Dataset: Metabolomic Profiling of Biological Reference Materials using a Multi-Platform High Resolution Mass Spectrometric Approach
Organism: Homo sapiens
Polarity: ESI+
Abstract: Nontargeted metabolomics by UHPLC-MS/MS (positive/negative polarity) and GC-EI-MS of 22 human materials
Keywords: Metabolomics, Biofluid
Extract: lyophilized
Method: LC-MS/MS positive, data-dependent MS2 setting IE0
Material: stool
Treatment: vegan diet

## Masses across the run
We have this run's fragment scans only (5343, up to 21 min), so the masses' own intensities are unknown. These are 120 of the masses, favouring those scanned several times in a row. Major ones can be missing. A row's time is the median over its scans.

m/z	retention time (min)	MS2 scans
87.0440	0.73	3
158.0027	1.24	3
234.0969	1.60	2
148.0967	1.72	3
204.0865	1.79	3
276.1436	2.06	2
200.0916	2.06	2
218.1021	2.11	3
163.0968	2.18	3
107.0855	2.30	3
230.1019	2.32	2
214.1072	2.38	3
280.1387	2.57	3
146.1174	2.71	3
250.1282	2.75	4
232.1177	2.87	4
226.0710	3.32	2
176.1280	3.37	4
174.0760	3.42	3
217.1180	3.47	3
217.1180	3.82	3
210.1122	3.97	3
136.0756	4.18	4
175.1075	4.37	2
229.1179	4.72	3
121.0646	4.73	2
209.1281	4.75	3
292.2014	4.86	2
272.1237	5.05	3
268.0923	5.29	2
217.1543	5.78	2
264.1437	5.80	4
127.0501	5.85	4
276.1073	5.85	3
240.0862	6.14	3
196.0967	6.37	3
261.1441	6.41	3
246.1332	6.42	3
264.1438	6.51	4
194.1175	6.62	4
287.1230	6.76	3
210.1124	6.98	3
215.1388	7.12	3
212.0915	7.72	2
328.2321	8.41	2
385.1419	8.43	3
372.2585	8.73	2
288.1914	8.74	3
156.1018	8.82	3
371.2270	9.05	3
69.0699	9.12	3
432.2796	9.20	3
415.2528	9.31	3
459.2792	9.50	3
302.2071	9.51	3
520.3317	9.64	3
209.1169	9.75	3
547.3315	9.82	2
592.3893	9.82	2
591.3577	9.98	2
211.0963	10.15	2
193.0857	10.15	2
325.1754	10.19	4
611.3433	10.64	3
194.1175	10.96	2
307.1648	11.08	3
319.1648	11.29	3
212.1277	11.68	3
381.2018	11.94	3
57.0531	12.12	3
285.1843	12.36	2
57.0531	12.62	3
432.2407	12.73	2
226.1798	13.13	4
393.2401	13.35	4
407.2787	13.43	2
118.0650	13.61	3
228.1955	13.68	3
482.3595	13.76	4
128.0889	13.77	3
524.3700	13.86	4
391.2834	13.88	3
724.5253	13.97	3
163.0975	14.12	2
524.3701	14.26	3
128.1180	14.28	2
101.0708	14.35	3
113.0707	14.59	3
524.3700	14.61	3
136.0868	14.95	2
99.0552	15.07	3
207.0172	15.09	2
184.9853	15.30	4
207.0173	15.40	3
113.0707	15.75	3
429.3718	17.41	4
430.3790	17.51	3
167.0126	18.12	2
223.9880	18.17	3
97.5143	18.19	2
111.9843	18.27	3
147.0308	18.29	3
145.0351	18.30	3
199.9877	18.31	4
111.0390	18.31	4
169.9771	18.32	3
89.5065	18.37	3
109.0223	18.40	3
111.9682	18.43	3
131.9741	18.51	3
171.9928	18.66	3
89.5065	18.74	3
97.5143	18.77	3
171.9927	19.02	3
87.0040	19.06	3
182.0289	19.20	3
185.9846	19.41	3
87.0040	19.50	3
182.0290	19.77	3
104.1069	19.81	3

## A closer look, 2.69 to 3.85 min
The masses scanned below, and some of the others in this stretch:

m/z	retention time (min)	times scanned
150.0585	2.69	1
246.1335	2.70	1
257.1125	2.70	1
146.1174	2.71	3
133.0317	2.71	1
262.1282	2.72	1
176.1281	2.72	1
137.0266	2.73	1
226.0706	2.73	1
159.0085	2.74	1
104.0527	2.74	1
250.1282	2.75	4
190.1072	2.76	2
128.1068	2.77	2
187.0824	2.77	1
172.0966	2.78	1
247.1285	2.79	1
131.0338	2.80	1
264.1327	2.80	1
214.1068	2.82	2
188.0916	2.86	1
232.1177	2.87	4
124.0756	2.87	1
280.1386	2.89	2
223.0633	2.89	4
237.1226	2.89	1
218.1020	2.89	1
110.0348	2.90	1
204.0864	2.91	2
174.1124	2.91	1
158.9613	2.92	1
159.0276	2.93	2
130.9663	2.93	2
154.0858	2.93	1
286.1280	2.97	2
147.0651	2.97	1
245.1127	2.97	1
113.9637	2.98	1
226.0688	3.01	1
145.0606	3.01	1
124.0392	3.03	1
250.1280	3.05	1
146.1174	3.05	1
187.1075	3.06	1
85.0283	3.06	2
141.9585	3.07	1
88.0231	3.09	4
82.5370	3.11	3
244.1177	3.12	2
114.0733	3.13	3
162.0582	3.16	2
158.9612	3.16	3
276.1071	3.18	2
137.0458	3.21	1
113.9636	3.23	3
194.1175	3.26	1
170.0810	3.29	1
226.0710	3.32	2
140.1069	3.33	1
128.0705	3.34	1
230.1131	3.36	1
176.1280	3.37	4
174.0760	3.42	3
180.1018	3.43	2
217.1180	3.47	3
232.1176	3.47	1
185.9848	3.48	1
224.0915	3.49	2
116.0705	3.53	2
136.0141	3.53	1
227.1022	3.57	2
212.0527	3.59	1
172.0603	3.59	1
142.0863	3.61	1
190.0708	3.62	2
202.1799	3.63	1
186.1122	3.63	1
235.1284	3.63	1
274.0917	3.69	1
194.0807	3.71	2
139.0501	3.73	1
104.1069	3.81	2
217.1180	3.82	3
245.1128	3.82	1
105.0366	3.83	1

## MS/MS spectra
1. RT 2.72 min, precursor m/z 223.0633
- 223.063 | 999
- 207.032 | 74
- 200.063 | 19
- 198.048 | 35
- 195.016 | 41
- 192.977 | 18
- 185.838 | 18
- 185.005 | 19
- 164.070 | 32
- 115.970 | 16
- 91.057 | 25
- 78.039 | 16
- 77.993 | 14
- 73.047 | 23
Reads as siloxane background ion. A better scan would help confirm this.

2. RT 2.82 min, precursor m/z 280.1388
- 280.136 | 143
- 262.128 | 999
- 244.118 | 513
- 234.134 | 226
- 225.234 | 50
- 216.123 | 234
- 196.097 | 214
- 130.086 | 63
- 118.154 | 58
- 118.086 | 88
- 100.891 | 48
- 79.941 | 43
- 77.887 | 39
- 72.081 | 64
Ion C11H22NO7+, likely [M+H]+ of C11H21NO7; structure open. Class: Carboxylic acids and derivatives.
Ranked candidates for C11H21NO7 [M+H]+:
- CC(C)C(NCC(=O)C(O)C(O)C(O)CO)C(=O)O 10%
- N-(1-Deoxy-1-fructosyl)valine, CC(C)C(NCC1(O)OC(CO)C(O)C1O)C(=O)O 8%
- N-(1-deoxy-fructopyranos-1-yl)-valine betaine, CC(C)C(NCC1(O)OCC(O)C(O)C1O)C(=O)O 8%
- other 74%
Peak formulas, by exact mass:
- 280.136 C11H22NO7+ (precursor)
- 262.128 C11H20NO6+ (H2O lost)
- 244.118 C11H18NO5+ (2 H2O lost)
- 234.134 C10H20NO5+ (CH2O2 lost)
- 216.123 C10H18NO4+ (CH2O2 + H2O lost)
- 196.097 C10H14NO3+
- 130.086 C6H12NO2+
- 118.086 C5H12NO2+
- 72.081 C4H10N+

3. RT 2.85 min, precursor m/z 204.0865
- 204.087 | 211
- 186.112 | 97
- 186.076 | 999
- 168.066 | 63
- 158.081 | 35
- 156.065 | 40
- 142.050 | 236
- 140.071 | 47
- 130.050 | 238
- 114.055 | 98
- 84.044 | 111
Composition C8H14NO5+; not identified further. Class: Carboxylic acids and derivatives.
Peak formulas, by exact mass:
- 204.087 C8H14NO5+ (precursor)
- 186.076 C8H12NO4+ (H2O lost)
- 168.066 C8H10NO3+ (2 H2O lost)
- 142.050 C6H8NO3+ (C2H6O2 lost)
- 140.071 C7H10NO2+ (CH2O2 + H2O lost)
- 130.050 C5H8NO3+ (C3H6O2 lost)
- 114.055 C5H8NO2+ (C3H6O3 lost)
- 84.044 C4H6NO+

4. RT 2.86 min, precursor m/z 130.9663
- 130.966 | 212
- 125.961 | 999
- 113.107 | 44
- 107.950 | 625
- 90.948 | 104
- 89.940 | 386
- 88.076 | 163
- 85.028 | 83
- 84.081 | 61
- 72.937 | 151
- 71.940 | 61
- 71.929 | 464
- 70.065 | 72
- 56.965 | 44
Reads as inorganic or metal-containing ion.

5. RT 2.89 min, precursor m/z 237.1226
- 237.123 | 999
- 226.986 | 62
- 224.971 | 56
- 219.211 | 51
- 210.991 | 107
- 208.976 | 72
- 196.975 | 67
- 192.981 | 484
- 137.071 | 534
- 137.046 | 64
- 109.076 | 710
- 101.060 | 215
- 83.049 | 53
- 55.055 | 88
By mass alone: 137.071 C7H9N2O+, 109.076 C6H9N2+, 101.060 C5H9O2+, 83.049 C5H7O+, 55.055 C4H7+. No confident formula. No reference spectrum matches.

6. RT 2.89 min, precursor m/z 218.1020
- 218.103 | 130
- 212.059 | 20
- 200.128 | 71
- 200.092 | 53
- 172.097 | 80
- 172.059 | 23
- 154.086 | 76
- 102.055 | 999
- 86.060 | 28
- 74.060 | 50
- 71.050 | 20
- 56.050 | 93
Ion C9H16NO5+, likely [M+H]+ of C9H15NO5; structure open. Class: Carboxylic acids and derivatives.
Peak formulas, by exact mass:
- 218.103 C9H16NO5+ (precursor)
- 200.092 C9H14NO4+ (H2O lost)
- 172.097 C8H14NO3+ (CH2O2 lost)
- 154.086 C8H12NO2+ (CH2O2 + H2O lost)
- 102.055 C4H8NO2+
- 74.060 C3H8NO+
- 56.050 C3H6N+

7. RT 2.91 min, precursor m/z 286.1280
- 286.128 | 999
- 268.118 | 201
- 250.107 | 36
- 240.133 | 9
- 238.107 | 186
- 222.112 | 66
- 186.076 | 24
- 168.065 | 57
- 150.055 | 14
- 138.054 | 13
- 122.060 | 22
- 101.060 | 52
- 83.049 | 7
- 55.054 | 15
Ion C13H20NO6+; neutral C13H19NO6, RDBE 5; structure open.
Peak formulas, by exact mass:
- 286.128 C13H20NO6+ (precursor)
- 268.118 C13H18NO5+ (H2O lost)
- 250.107 C13H16NO4+ (2 H2O lost)
- 238.107 C12H16NO4+ (CH4O2 lost)
- 222.112 C12H16NO3+ (CH2O2 + H2O lost)
- 186.076 C8H12NO4+
- 168.065 C8H10NO3+
- 150.055 C8H8NO2+
- 138.054 C7H8NO2+
- 122.060 C7H8NO+
- 101.060 C5H9O2+
- 55.054 C4H7+

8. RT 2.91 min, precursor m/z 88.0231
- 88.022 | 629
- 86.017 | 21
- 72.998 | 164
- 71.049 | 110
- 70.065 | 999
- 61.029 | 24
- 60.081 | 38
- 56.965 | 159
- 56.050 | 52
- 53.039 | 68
By mass alone: 56.050 C3H6N+. No confident formula. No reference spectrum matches.

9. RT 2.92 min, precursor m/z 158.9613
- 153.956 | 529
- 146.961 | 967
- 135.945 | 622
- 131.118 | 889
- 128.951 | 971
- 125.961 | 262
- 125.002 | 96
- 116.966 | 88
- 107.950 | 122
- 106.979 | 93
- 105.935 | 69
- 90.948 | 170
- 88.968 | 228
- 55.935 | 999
Reads as salt cluster ion.

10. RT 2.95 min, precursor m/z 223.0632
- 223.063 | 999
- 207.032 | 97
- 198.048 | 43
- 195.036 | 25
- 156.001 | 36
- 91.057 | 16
Reads as siloxane background ion. A better scan would help confirm this.

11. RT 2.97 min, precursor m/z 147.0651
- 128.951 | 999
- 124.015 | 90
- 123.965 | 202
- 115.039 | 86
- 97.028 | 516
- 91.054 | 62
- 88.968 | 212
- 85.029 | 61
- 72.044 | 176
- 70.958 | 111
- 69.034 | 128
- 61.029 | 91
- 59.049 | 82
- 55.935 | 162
Tentative composition C6H11O4+.

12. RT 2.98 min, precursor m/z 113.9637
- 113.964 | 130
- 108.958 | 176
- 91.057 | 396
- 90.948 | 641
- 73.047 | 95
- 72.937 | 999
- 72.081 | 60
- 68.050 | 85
Probably not a sample metabolite as such: iron adduct ion, FeC2H4NO+.

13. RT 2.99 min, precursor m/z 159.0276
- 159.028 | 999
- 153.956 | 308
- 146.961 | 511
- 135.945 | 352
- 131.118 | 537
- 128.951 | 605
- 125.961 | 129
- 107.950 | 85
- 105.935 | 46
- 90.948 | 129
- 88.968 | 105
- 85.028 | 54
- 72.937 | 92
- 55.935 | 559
Reads as inorganic or metal-containing ion.

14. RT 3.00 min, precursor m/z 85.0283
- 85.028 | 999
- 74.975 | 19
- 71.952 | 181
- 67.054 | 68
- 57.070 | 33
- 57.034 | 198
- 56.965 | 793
Ion C4H5O2+, likely [M+H]+ of C4H4O2; structure open.

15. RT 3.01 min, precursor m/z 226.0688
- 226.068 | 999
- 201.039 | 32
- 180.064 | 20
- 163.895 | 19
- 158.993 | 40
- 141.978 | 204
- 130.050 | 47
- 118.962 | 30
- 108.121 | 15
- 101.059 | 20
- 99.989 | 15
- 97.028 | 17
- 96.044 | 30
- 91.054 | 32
Composition C8H13NNaO5+; not identified further. This ion alone may not settle the call.

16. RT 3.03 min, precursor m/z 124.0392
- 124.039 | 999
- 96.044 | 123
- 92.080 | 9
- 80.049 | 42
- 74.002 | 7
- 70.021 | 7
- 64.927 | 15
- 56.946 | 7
Tentatively nicotinic acid, O=C(O)c1cccnc1 or a related isomer (C6H5NO2, [M+H]+).
Ranked candidates for C6H5NO2 [M+H]+:
- nicotinic acid, O=C(O)c1cccnc1 35%
- Isonicotinic acid, O=C(O)c1ccncc1 6%
- 1,4-dihydrofuro[3,4-b]pyrrol-6-one, O=C1OCc2cc[nH]c21 5%
- other 54%
Peak formulas, by exact mass:
- 124.039 C6H6NO2+ (precursor)
- 96.044 C5H6NO+ (CO lost)
- 80.049 C5H6N+ (CO2 lost)

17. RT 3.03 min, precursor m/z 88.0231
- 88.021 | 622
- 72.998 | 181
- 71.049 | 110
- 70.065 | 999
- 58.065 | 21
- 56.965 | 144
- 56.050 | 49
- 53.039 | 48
No confident formula. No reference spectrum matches.

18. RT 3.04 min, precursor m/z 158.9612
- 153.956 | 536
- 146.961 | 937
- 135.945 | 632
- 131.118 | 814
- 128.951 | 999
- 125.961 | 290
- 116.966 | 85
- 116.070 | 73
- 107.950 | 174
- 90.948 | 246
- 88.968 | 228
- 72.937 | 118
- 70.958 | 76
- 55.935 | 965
Reads as inorganic or metal-containing ion.

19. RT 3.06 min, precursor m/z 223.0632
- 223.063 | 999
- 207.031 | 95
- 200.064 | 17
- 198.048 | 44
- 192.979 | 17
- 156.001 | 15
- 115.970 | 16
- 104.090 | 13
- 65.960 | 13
Reads as siloxane background ion.

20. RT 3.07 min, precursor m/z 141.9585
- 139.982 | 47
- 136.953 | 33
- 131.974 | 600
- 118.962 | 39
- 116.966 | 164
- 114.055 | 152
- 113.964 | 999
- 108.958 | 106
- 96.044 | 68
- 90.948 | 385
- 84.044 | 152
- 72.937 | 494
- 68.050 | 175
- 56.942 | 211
Reads as inorganic or metal-containing ion.

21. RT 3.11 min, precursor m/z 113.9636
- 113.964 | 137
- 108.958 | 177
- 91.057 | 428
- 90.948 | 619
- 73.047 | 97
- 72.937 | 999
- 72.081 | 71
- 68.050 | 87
Probably not a sample metabolite as such: iron adduct ion, FeC2H4NO+.

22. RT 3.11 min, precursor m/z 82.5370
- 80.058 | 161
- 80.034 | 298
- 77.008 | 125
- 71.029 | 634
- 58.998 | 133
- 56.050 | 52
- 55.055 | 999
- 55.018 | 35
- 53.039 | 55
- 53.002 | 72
No confident formula. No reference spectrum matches.

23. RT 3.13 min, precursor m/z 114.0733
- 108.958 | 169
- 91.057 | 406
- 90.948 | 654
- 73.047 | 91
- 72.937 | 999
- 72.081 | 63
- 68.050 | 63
No confident formula. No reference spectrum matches.

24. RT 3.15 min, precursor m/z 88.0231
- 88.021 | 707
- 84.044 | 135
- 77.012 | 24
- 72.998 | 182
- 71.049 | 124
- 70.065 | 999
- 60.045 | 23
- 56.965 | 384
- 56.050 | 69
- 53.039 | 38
By mass alone: 56.050 C3H6N+. No confident formula. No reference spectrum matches.

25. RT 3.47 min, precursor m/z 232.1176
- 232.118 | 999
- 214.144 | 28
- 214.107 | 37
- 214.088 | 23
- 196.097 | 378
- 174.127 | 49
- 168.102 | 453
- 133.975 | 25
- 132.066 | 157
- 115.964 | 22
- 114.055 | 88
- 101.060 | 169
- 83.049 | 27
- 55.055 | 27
Ion C10H18NO5+, likely [M+H]+ of C10H17NO5; structure open.
Ranked candidates for C10H17NO5 [M+H]+:
- O=C(O)CCCCN1CC(O)CC1C(=O)O (in silico) 17%
- O=C(O)CCCCN1CC(=O)C(O)C1CO 4%
- other 79%
Peak formulas, by exact mass:
- 232.118 C10H18NO5+ (precursor)
- 214.107 C10H16NO4+ (H2O lost)
- 196.097 C10H14NO3+ (2 H2O lost)
- 168.102 C9H14NO2+ (CH2O2 + H2O lost)
- 132.066 C5H10NO3+
- 114.055 C5H8NO2+
- 101.060 C5H9O2+
- 83.049 C5H7O+
- 55.055 C4H7+

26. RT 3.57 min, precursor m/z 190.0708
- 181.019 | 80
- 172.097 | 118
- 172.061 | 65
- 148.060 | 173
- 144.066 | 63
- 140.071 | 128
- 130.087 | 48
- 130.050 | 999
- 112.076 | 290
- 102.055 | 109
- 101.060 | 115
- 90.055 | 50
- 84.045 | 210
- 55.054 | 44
[M+H]+ of C7H11NO5, probably N-acetyl-dl-glutamic acid, CC(=O)NC(CCC(=O)O)C(=O)O. Class: Carboxylic acids and derivatives.
Ranked candidates for C7H11NO5 [M+H]+:
- N-acetyl-dl-glutamic acid, CC(=O)NC(CCC(=O)O)C(=O)O 84%
- other 16%
Peak formulas, by exact mass:
- 172.061 C7H10NO4+ (H2O lost)
- 148.060 C5H10NO4+ (C2H2O lost)
- 144.066 C6H10NO3+ (CH2O2 lost)
- 130.050 C5H8NO3+ (piece *CC(NC(C)=O)C(=O)O)
- 112.076 C6H10NO+ (CH2O4 lost)
- 102.055 C4H8NO2+ (C3H4O3 lost)
- 101.060 C5H9O2+ (C2H3NO3 lost)
- 90.055 C3H8NO2+
- 84.045 C4H6NO+
- 55.054 C4H7+

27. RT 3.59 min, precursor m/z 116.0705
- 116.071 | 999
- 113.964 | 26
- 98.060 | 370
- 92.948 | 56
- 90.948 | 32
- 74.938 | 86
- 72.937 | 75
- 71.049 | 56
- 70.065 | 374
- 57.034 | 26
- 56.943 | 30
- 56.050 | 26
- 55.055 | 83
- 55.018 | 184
Composition C5H10NO2+; not identified further. Possibly formed in the source.
Peak formulas, by exact mass:
- 116.071 C5H10NO2+ (precursor)
- 98.060 C5H8NO+ (H2O lost)
- 71.049 C4H7O+ (CH3NO lost)
- 70.065 C4H8N+ (CH2O2 lost)
- 57.034 C3H5O+ (C2H5NO lost)
- 56.050 C3H6N+ (C2H4O2 lost)
- 55.055 C4H7+ (CH3NO2 lost)
- 55.018 C3H3O+ (C2H7NO lost)

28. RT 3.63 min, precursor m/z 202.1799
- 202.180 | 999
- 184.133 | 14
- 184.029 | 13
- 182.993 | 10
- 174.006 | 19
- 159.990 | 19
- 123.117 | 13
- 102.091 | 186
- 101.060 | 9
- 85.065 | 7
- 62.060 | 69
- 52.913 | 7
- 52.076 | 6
[M+H]+ of C11H23NO2, probably 4-Hydroxy-1-(2-hydroxyethyl)-2,2,6,6-tetramethylpiperidine, CC1(C)CC(O)CC(C)(C)N1CCO. Class: Piperidines.
Ranked candidates for C11H23NO2 [M+H]+:
- 4-Hydroxy-1-(2-hydroxyethyl)-2,2,6,6-tetramethylpiperidine, CC1(C)CC(O)CC(C)(C)N1CCO 76%
- 1-(2-hydroxyethyl)-2,2,5,6-tetramethylpiperidin-4-ol, CC1C(O)CC(C)(C)N(CCO)C1C 4%
- 1-(2-hydroxyethyl)-2,2,5,5-tetramethylpiperidin-4-ol, CC1(C)CN(CCO)C(C)(C)CC1O 4%
- other 16%
Peak formulas, by exact mass:
- 202.180 C11H24NO2+ (precursor)
- 123.117 C9H15+
- 102.091 C5H12NO+
- 101.060 C5H9O2+
- 62.060 C2H8NO+

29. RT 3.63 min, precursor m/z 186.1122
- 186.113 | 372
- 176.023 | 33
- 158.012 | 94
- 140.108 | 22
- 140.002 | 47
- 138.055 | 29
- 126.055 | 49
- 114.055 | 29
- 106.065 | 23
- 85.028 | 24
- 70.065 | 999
Ion C9H16NO3+, likely [M+H]+ of C9H15NO3; structure open.
Peak formulas, by exact mass:
- 186.113 C9H16NO3+ (precursor)
- 126.055 C6H8NO2+ (C3H8O lost)
- 70.065 C4H8N+

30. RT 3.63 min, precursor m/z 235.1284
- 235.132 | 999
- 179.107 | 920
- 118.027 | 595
Composition C9H19N2O5+; not identified further. This ion alone may not settle the call.

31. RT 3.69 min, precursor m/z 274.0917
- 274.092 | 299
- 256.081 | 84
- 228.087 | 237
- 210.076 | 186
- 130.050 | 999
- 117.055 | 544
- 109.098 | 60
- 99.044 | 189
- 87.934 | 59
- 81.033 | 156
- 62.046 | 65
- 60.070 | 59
Composition C11H16NO7+; not identified further. Class: Carboxylic acids and derivatives.
Peak formulas, by exact mass:
- 274.092 C11H16NO7+ (precursor)
- 256.081 C11H14NO6+ (H2O lost)
- 228.087 C10H14NO5+ (CH2O2 lost)
- 210.076 C10H12NO4+ (CH2O2 + H2O lost)
- 130.050 C5H8NO3+
- 117.055 C5H9O3+
- 99.044 C5H7O2+
- 81.033 C5H5O+

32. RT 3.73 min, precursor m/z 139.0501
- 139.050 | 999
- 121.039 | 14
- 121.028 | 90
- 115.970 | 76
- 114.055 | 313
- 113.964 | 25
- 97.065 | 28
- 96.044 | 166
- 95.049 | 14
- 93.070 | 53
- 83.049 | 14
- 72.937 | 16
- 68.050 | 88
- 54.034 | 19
Tentative composition C6H7N2O2+.

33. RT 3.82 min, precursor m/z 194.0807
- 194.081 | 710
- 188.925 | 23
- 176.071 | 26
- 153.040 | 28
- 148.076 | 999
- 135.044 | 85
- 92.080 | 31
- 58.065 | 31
Ion C10H12NO3+, likely [M+H]+ of C10H11NO3; structure open.
Ranked candidates for C10H11NO3 [M+H]+:
- 7-hydroxy-1,2,3,4-tetrahydroisoquinoline-3-carboxylic acid, O=C(O)C1Cc2ccc(O)cc2CN1 19%
- 6-hydroxy-1,2,3,4-tetrahydroisoquinoline-3-carboxylic acid, O=C(O)C1Cc2cc(O)ccc2CN1 7%
- other 74%
Peak formulas, by exact mass:
- 194.081 C10H12NO3+ (precursor)
- 148.076 C9H10NO+ (CH2O2 lost)
- 135.044 C8H7O2+ (C2H5NO lost)

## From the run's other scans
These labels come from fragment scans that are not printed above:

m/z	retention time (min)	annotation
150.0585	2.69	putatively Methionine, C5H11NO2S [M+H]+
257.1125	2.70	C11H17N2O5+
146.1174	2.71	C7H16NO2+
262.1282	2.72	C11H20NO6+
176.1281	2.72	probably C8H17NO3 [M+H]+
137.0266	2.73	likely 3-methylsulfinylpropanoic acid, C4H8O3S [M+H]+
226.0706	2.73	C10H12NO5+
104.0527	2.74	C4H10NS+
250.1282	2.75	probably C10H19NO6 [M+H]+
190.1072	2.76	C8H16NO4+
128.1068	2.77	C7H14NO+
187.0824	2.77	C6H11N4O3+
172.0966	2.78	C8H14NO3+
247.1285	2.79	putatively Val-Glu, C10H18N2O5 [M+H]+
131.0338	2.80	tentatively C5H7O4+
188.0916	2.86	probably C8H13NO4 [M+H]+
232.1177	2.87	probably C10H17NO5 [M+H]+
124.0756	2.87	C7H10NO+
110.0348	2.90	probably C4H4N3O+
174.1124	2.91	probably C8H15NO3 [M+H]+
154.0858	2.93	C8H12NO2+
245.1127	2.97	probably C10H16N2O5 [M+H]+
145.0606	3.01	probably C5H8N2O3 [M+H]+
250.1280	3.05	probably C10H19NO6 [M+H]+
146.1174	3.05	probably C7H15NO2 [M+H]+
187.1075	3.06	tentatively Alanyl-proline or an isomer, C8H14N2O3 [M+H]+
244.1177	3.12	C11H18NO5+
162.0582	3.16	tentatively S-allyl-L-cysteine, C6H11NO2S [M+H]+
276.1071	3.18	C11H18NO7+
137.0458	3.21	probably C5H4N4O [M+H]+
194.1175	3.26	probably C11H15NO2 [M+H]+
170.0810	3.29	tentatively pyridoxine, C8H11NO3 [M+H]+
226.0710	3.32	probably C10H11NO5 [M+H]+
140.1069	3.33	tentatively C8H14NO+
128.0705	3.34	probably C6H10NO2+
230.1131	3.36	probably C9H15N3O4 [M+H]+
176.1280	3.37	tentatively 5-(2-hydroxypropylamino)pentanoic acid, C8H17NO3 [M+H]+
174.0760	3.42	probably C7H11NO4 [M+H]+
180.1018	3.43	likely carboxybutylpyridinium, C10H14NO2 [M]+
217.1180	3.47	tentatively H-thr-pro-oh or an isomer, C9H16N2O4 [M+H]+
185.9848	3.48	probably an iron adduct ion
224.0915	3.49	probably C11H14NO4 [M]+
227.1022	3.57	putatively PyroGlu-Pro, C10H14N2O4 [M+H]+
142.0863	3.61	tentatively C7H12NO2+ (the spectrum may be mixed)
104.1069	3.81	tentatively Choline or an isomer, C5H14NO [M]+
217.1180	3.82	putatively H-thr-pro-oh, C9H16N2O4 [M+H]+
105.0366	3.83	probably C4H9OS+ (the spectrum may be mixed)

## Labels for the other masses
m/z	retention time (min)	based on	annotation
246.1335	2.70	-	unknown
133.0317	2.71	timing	probably [M+H-NH3]+ of the molecule that gives 150.0585 (putatively Methionine)
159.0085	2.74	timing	probably [M+Na]+ of the molecule that gives 137.0266 (likely 3-methylsulfinylpropanoic acid)
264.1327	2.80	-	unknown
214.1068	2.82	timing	probably [M+H-H2O]+ of the molecule that gives 232.1177 (C10H17NO5)
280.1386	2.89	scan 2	probably C11H21NO7 [M+H]+
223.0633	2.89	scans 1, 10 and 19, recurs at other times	probably a siloxane background ion (perhaps background, or a peak's tail)
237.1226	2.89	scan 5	unknown
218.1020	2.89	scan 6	probably C9H15NO5 [M+H]+
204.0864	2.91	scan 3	C8H14NO5+
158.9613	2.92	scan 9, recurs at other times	probably a salt cluster ion (perhaps background, or a peak's tail)
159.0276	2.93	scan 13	probably an inorganic or metal-containing ion
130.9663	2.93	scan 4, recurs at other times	probably an inorganic or metal-containing ion (perhaps background, or a peak's tail)
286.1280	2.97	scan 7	C13H20NO6+
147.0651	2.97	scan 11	tentatively C6H11O4+
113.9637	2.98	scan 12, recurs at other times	probably an iron adduct ion (perhaps background, or a peak's tail)
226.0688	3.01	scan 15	probably C8H13NNaO5+
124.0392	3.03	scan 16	tentatively nicotinic acid or an isomer, C6H5NO2 [M+H]+
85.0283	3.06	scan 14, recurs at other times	probably C4H4O2 [M+H]+ (perhaps background, or a peak's tail)
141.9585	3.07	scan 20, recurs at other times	probably an inorganic or metal-containing ion (perhaps background, or a peak's tail)
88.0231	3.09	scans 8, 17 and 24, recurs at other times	unknown (perhaps background, or a peak's tail)
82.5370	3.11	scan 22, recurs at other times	unknown (perhaps background, or a peak's tail)
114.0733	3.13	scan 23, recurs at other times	unknown (perhaps background, or a peak's tail)
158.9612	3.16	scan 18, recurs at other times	probably an inorganic or metal-containing ion (perhaps background, or a peak's tail)
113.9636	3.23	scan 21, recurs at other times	probably an iron adduct ion (perhaps background, or a peak's tail)
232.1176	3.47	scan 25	probably C10H17NO5 [M+H]+
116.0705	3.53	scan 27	C5H10NO2+
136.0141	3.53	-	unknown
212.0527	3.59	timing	probably [M+Na]+ of the molecule that gives 190.0708 (likely N-acetyl-dl-glutamic acid)
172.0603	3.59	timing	probably [M+H-H2O]+ of the molecule that gives 190.0708 (likely N-acetyl-dl-glutamic acid)
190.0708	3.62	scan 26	likely N-acetyl-dl-glutamic acid, C7H11NO5 [M+H]+
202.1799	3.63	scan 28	likely 4-Hydroxy-1-(2-hydroxyethyl)-2,2,6,6-tetramethylpiperidine, C11H23NO2 [M+H]+, usually a lab contaminant
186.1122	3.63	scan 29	probably C9H15NO3 [M+H]+
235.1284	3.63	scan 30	probably C9H19N2O5+
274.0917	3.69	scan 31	C11H16NO7+
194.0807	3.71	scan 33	probably C10H11NO3 [M+H]+
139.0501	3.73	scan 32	tentatively C6H7N2O2+
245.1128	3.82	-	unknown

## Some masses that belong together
- At 2.69 min, 2 masses probably come from one molecule, putatively Methionine (C5H11NO2S): 150.0585 [M+H]+ and 133.0317 [M+H-NH3]+.
- At 2.73 min, 2 masses probably come from one molecule, likely 3-methylsulfinylpropanoic acid (C4H8O3S): 137.0266 [M+H]+ and 159.0085 [M+Na]+.
- At 2.87 min, 2 masses probably come from one molecule, C10H17NO5: 232.1177 [M+H]+ and 214.1068 [M+H-H2O]+.
- At 3.62 min, 3 masses probably come from one molecule, likely N-acetyl-dl-glutamic acid (C7H11NO5): 190.0708 [M+H]+, 212.0527 [M+Na]+ and 172.0603 [M+H-H2O]+.